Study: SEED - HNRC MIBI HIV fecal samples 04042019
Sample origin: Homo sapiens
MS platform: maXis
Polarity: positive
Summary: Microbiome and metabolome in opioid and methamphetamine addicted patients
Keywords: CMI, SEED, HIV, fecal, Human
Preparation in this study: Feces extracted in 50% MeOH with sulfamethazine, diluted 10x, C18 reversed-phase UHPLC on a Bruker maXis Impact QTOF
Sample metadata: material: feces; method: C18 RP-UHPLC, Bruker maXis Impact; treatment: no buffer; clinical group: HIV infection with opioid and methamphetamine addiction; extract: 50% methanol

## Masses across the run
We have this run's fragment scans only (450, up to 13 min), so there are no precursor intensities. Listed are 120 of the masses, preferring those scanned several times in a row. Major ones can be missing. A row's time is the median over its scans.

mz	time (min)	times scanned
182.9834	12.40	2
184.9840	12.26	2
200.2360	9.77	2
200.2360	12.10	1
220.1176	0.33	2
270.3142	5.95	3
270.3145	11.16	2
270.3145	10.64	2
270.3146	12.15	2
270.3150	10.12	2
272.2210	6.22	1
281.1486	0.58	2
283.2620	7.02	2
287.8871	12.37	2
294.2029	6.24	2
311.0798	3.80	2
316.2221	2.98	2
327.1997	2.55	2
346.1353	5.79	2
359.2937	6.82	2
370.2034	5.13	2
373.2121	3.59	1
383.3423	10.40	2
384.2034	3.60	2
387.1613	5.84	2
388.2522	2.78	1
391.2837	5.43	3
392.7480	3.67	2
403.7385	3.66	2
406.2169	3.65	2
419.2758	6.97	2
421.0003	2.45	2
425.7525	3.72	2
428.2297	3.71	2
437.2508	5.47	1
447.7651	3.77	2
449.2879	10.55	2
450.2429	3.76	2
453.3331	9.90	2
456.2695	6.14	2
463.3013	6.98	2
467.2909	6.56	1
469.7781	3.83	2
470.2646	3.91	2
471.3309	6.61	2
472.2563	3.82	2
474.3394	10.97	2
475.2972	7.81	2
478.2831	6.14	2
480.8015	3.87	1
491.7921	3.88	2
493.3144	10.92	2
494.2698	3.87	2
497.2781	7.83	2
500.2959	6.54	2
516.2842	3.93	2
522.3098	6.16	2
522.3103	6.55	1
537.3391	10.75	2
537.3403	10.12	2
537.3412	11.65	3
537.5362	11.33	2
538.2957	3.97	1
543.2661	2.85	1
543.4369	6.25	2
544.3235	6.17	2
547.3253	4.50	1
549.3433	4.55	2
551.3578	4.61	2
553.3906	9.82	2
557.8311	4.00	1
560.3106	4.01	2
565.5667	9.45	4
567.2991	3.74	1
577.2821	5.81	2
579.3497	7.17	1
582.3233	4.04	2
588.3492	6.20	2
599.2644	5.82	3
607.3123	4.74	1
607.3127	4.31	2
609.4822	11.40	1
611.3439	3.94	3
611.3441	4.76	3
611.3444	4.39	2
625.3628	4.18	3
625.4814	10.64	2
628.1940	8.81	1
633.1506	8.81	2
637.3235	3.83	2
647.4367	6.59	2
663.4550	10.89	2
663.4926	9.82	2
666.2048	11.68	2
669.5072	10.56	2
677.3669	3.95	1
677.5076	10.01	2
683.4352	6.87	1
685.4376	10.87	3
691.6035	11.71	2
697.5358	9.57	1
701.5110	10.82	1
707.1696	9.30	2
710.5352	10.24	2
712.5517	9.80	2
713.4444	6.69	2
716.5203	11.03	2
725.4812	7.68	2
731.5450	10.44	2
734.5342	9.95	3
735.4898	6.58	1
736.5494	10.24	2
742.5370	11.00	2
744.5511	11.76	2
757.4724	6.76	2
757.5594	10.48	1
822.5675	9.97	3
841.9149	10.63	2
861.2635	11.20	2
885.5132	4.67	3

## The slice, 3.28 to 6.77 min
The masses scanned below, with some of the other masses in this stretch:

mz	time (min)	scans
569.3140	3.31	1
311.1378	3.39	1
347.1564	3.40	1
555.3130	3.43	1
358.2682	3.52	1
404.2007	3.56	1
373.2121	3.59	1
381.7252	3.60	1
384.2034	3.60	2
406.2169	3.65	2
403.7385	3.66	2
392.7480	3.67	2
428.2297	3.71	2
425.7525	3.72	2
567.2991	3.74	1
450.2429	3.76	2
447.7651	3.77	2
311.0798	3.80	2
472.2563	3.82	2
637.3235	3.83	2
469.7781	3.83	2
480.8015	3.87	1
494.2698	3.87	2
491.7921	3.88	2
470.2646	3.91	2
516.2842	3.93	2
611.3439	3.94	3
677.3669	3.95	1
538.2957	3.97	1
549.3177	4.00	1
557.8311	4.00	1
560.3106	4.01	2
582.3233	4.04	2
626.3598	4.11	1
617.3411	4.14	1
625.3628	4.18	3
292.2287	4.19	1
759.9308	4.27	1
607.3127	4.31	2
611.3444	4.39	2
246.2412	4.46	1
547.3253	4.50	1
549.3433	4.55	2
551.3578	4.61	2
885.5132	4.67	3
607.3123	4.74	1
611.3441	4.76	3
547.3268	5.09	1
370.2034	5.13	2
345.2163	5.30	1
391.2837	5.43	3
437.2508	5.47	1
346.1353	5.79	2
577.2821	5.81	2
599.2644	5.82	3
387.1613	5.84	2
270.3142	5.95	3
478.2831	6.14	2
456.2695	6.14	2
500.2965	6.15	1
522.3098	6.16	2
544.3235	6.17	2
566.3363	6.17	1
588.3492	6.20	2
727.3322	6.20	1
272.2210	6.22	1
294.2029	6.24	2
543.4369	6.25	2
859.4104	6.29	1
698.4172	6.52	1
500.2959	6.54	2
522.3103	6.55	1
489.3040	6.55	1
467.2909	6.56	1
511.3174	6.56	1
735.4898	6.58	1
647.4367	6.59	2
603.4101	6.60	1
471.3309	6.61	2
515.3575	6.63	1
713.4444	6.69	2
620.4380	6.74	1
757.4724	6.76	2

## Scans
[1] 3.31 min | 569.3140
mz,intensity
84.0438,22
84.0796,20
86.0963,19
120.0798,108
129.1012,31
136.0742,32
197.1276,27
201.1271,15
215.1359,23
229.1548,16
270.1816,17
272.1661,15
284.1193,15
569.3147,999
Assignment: Low-mass fragments fit 120.0798 C8H10N+, 86.0963 C5H12N+, 84.0796 C5H10N+, 84.0438 C4H6NO+. Often a marker: 120.0798 (phenylalanine immonium), 86.0963 (leucine or isoleucine immonium), 84.0796 (lysine or pipecolate immonium); isomers are possible. Formula: undetermined. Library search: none.

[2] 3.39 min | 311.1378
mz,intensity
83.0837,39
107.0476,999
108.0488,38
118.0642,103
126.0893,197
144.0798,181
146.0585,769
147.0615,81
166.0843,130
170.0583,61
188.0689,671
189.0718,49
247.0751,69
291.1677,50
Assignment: Ion C18H19N2O3+, likely [M+H]+ of C18H18N2O3; structure open. Estimated probability 0.98.

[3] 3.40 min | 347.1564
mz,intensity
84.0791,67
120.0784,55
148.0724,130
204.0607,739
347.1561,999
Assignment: Tentative composition C16H24N2NaO5+. Estimated probability 0.61.

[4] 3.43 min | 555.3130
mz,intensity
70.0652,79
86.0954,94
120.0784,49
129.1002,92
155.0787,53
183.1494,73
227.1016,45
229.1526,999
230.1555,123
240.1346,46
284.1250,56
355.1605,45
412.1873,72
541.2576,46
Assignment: Tentative composition C25H43N6O8+. This spectrum alone may not be enough to confirm it. Estimated probability 0.57.

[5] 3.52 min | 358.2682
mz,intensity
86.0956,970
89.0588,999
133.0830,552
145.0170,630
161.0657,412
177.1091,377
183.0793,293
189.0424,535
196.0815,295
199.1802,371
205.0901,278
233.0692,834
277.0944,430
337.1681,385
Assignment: The ion is C18H36N3O4+. A better scan would help confirm this.

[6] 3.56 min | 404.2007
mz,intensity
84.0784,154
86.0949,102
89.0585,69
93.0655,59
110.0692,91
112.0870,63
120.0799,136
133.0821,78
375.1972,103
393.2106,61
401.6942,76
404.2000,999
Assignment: Tentative composition C20H31NNaO6+. Another ion of the same compound would help confirm this. Estimated probability 0.64.

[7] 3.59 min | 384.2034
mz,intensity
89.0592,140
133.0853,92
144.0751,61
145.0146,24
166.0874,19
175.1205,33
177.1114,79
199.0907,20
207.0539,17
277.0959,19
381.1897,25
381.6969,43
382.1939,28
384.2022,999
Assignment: Tentative composition C23H27N3NaO+. A better scan would help confirm this.

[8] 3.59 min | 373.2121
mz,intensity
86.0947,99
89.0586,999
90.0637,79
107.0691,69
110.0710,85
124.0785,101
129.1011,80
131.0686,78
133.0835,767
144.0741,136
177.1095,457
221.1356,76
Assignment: Reads as magnesium adduct ion (MgC17H35NO4S+). Estimated probability 0.54.

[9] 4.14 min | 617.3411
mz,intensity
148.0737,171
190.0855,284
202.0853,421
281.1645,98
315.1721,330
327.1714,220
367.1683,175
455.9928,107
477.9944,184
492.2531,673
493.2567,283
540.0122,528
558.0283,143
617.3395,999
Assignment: Formula: undetermined. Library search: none.

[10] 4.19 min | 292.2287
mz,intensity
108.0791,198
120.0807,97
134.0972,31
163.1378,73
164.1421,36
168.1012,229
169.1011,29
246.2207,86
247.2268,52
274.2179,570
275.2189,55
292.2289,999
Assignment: Neutral losses: CH2O2 to 246.2207. Low-mass fragments fit 120.0807 C8H10N+. Often a marker: 120.0807 (phenylalanine immonium); isomers are possible. Formula: undetermined. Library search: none.

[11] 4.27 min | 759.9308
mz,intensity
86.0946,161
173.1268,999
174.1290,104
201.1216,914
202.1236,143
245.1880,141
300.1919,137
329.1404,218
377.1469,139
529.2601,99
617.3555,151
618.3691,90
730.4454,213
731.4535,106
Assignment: Low-mass fragments fit 86.0946 C5H12N+. Often a marker: 86.0946 (leucine or isoleucine immonium); isomers are possible. Formula: undetermined. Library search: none.

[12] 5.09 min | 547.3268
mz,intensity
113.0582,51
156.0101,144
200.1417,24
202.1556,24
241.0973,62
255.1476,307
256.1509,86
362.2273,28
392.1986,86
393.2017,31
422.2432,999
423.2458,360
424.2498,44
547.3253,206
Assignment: Ion C32H43N4O4+, likely [M+H]+ of C32H42N4O4; structure open. Estimated probability 0.78.

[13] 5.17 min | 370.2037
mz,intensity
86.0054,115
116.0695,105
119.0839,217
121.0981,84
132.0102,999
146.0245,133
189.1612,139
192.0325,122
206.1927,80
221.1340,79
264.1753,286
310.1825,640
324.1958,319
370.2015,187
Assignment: Neutral losses: CH2O2 to 324.1958. Tentative composition C19H32NO4S+. Estimated probability 0.62.

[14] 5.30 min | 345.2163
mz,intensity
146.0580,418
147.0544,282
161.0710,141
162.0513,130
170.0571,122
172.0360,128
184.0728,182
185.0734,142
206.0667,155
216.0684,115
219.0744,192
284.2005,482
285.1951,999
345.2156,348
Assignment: Ion C20H29N2O3+, likely [M+H]+ of C20H28N2O3; structure open. Estimated probability 0.84.

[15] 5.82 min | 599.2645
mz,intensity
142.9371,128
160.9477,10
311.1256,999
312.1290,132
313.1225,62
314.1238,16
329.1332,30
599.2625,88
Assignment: Tentative composition C34H37N4O6+. What was isolated is the M+2 isotope of that ion. Estimated probability 0.52.

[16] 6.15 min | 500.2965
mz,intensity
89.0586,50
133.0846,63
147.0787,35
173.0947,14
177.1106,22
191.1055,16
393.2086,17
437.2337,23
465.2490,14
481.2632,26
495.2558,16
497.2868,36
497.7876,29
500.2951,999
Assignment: Low-mass fragments fit 89.0586 C4H9O2+. Often a marker: 89.0586 (polyethylene glycol unit); isomers are possible. Formula: undetermined. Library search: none.

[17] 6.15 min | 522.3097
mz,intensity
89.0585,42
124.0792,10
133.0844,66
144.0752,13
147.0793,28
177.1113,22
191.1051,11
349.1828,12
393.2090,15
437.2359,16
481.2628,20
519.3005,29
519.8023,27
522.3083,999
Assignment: Low-mass fragments fit 89.0585 C4H9O2+. Often a marker: 89.0585 (polyethylene glycol unit); isomers are possible. Formula: undetermined. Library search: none.

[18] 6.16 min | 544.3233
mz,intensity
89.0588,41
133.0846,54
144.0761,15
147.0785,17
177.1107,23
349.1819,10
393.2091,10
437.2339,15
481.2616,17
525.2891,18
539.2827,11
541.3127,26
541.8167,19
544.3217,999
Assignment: Low-mass fragments fit 89.0588 C4H9O2+. Often a marker: 89.0588 (polyethylene glycol unit); isomers are possible. Formula: undetermined. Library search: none.

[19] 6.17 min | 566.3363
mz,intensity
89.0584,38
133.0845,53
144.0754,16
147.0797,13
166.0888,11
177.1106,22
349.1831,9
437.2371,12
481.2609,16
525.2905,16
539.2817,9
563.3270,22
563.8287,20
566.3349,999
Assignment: Low-mass fragments fit 89.0584 C4H9O2+. Often a marker: 89.0584 (polyethylene glycol unit); isomers are possible. Formula: undetermined. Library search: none.

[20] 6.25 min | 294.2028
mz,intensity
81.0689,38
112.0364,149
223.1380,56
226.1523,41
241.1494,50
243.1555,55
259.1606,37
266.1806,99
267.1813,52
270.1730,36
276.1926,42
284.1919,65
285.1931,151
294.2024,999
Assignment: The ion is C15H29NNaO3+.

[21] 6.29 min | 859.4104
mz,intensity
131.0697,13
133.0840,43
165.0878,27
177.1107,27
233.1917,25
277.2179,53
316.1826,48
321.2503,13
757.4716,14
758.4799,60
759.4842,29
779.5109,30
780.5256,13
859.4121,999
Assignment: Low-mass fragments fit 131.0697 C6H11O3+. Formula: undetermined. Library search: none.

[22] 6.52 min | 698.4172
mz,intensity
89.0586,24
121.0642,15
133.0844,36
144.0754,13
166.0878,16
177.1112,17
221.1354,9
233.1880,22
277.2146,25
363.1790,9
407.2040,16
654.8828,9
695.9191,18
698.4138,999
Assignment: Low-mass fragments fit 121.0642 C8H9O+, 89.0586 C4H9O2+. Often a marker: 89.0586 (polyethylene glycol unit); isomers are possible. Formula: undetermined. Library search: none.

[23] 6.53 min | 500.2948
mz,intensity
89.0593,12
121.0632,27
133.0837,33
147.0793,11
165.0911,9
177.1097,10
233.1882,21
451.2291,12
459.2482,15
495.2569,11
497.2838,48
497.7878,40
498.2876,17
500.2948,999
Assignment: Low-mass fragments fit 89.0593 C4H9O2+. Often a marker: 89.0593 (polyethylene glycol unit); isomers are possible. Formula: undetermined. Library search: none.

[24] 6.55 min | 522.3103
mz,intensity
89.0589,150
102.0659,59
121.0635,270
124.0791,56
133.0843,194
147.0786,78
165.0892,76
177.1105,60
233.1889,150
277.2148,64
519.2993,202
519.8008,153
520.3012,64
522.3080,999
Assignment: Low-mass fragments fit 89.0589 C4H9O2+. Often a marker: 89.0589 (polyethylene glycol unit); isomers are possible. Formula: undetermined. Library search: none.

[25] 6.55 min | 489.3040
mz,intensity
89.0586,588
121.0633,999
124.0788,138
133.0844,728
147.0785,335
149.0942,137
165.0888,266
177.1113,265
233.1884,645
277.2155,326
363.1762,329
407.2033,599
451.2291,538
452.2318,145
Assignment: Tentative composition C25H45O9+. This spectrum alone may not be enough to confirm it. Estimated probability 0.64.

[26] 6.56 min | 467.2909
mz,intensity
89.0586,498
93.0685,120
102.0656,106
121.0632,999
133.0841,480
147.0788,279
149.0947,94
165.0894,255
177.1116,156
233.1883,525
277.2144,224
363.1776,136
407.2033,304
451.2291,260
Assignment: Low-mass fragments fit 93.0685 C7H9+, 89.0586 C4H9O2+. Often a marker: 89.0586 (polyethylene glycol unit); isomers are possible. Formula: undetermined. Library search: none.

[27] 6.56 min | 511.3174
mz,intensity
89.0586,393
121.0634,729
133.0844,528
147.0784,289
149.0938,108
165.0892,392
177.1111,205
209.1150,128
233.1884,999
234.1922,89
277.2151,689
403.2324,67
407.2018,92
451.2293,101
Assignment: Low-mass fragments fit 89.0586 C4H9O2+. Often a marker: 89.0586 (polyethylene glycol unit); isomers are possible. Formula: undetermined. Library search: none.

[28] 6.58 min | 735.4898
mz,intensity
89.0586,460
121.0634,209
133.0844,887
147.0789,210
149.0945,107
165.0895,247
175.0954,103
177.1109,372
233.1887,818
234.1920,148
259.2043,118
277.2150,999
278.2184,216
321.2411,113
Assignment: Tentatively CCCCCCCCc1ccc(OCCOCCOCCOCCOCCOCCOCCOCCOCCOCCOCCOCCO)cc1 or a related isomer (C38H70O13, [M+H]+). Estimated probability 0.51.

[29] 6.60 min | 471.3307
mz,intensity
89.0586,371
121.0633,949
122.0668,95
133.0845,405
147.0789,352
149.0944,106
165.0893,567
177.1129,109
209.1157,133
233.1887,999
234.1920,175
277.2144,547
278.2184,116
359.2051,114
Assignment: [M+H]+ of C26H46O7; best candidate, uncertain: CC(C)(C)CC(C)(C)c1ccc(OCCOCCOCCOCCOCCOCCO)cc1. Estimated probability 0.64.
Candidates for C26H46O7 [M+H]+, with the chance of each: CC(C)(C)CC(C)(C)c1ccc(OCCOCCOCCOCCOCCOCCO)cc1: 0.64; something else: 0.36

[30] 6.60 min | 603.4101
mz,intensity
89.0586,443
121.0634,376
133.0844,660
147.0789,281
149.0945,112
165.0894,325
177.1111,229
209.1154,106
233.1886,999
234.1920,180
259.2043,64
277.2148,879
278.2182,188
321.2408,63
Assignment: [M+H]+ of C32H58O10; best candidate, uncertain: Igepal CA, CC(C)(C)CC(C)(C)c1ccc(OCCOCCOCCOCCOCCOCCOCCOCCOCCO)cc1. Estimated probability 0.54. Class: Benzene and substituted derivatives.
Candidates for C32H58O10 [M+H]+, with the chance of each: Igepal CA, CC(C)(C)CC(C)(C)c1ccc(OCCOCCOCCOCCOCCOCCOCCOCCOCCO)cc1: 0.54; something else: 0.46

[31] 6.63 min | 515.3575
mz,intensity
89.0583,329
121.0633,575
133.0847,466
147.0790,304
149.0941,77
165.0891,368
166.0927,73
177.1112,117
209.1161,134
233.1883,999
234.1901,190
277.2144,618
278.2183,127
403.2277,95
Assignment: [M+H]+ of C28H50O8; best candidate, uncertain: CC(C)(C)CC(C)(C)c1ccc(OCCOCCOCCOCCOCCOCCOCCO)cc1. Estimated probability 0.65. Class: Benzene and substituted derivatives.
Candidates for C28H50O8 [M+H]+, with the chance of each: CC(C)(C)CC(C)(C)c1ccc(OCCOCCOCCOCCOCCOCCOCCO)cc1: 0.65; CCCCCCCCc1ccc(OCCOCCOCCOCCOCCOCCOCCO)cc1: 0.03; something else: 0.32

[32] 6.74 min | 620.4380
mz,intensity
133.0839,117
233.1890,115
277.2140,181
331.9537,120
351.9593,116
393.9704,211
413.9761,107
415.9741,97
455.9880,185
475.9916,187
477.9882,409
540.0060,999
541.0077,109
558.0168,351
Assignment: The ion is C32H62NO10+. A better scan would help confirm this. Much of the strong signal is not assigned to this ion.

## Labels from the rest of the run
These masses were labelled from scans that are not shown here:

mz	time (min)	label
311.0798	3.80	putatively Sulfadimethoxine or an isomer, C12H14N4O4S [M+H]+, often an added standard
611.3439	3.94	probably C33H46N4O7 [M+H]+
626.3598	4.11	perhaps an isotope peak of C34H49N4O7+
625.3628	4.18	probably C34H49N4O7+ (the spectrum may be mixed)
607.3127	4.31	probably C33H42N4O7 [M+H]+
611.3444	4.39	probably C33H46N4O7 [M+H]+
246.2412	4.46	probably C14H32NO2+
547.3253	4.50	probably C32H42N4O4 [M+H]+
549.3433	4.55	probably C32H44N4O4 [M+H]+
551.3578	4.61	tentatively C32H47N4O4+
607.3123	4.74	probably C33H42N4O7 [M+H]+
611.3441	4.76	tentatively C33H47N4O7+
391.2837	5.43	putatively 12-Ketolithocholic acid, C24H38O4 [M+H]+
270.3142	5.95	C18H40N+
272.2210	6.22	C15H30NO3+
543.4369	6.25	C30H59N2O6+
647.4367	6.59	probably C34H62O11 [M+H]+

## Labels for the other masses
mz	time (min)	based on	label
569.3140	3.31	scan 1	unknown
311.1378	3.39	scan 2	probably C18H18N2O3 [M+H]+
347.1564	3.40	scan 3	tentatively C16H24N2NaO5+
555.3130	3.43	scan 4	tentatively C25H43N6O8+
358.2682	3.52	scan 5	probably C18H36N3O4+
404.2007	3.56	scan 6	tentatively C20H31NNaO6+
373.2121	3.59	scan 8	probably a magnesium adduct ion, in a PEG-type series, so probably a contaminant
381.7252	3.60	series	likely a PEG-type polymer or detergent, in a series with steps of C2H4O
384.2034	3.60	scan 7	tentatively C23H27N3NaO+
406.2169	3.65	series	likely a PEG-type polymer or detergent, in a series with steps of C2H4O
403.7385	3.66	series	likely a PEG-type polymer or detergent, in a series with steps of C2H4O
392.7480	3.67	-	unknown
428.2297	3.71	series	likely a PEG-type polymer or detergent, in a series with steps of C2H4O
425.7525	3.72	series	likely a PEG-type polymer or detergent, in a series with steps of C2H4O
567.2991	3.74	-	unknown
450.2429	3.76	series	likely a PEG-type polymer or detergent, in a series with steps of C2H4O
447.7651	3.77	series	likely a PEG-type polymer or detergent, in a series with steps of C2H4O
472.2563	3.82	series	likely a PEG-type polymer or detergent, in a series with steps of C2H4O
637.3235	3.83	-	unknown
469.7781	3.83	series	likely a PEG-type polymer or detergent, in a series with steps of C2H4O
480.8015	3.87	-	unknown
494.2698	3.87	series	likely a PEG-type polymer or detergent, in a series with steps of C2H4O
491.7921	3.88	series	likely a PEG-type polymer or detergent, in a series with steps of C2H4O
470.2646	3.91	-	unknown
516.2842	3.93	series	likely a PEG-type polymer or detergent, in a series with steps of C2H4O
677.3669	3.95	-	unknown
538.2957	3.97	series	likely a PEG-type polymer or detergent, in a series with steps of C2H4O
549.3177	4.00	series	likely a PEG-type polymer or detergent, in a series with steps of C2H4O
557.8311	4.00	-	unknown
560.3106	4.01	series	likely a PEG-type polymer or detergent, in a series with steps of C2H4O
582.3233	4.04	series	likely a PEG-type polymer or detergent, in a series with steps of C2H4O
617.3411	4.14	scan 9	unknown
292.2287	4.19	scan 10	unknown
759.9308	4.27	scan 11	unknown
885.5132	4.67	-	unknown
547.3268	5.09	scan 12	probably C32H42N4O4 [M+H]+
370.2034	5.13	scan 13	tentatively C19H32NO4S+
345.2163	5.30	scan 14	probably C20H28N2O3 [M+H]+
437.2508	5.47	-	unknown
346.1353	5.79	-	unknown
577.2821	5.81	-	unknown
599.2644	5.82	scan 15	perhaps an isotope peak of C34H37N4O6+
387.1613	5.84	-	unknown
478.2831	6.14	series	likely a PEG-type polymer or detergent, in a series with steps of C2H4O
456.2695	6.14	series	likely a PEG-type polymer or detergent, in a series with steps of C2H4O
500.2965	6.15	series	likely a PEG-type polymer or detergent, in a series with steps of C2H4O
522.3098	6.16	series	likely a PEG-type polymer or detergent, in a series with steps of C2H4O
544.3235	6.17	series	likely a PEG-type polymer or detergent, in a series with steps of C2H4O
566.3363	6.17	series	likely a PEG-type polymer or detergent, in a series with steps of C2H4O
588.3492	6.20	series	likely a PEG-type polymer or detergent, in a series with steps of C2H4O
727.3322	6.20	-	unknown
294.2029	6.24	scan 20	probably C15H29NNaO3+
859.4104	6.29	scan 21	unknown
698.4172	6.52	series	likely a PEG-type polymer or detergent, in a series with steps of C2H4O
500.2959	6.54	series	likely a PEG-type polymer or detergent, in a series with steps of C2H4O
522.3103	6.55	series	likely a PEG-type polymer or detergent, in a series with steps of C2H4O
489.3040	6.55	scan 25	tentatively C25H45O9+
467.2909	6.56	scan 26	unknown
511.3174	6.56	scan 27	unknown
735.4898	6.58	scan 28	tentatively CCCCCCCCc1ccc(OCCOCCOCCOCCOCCOCCOCCOCCOCCOCCOCCOCCO)cc1 or an isomer, C38H70O13 [M+H]+, usually a lab contaminant
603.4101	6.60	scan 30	tentatively Igepal CA, C32H58O10 [M+H]+, usually a lab contaminant
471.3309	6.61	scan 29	tentatively CC(C)(C)CC(C)(C)c1ccc(OCCOCCOCCOCCOCCOCCO)cc1, C26H46O7 [M+H]+, usually a lab contaminant
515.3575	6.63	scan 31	tentatively CC(C)(C)CC(C)(C)c1ccc(OCCOCCOCCOCCOCCOCCOCCO)cc1, C28H50O8 [M+H]+, usually a lab contaminant
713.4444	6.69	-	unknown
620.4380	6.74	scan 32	probably C32H62NO10+ (the spectrum may be mixed)
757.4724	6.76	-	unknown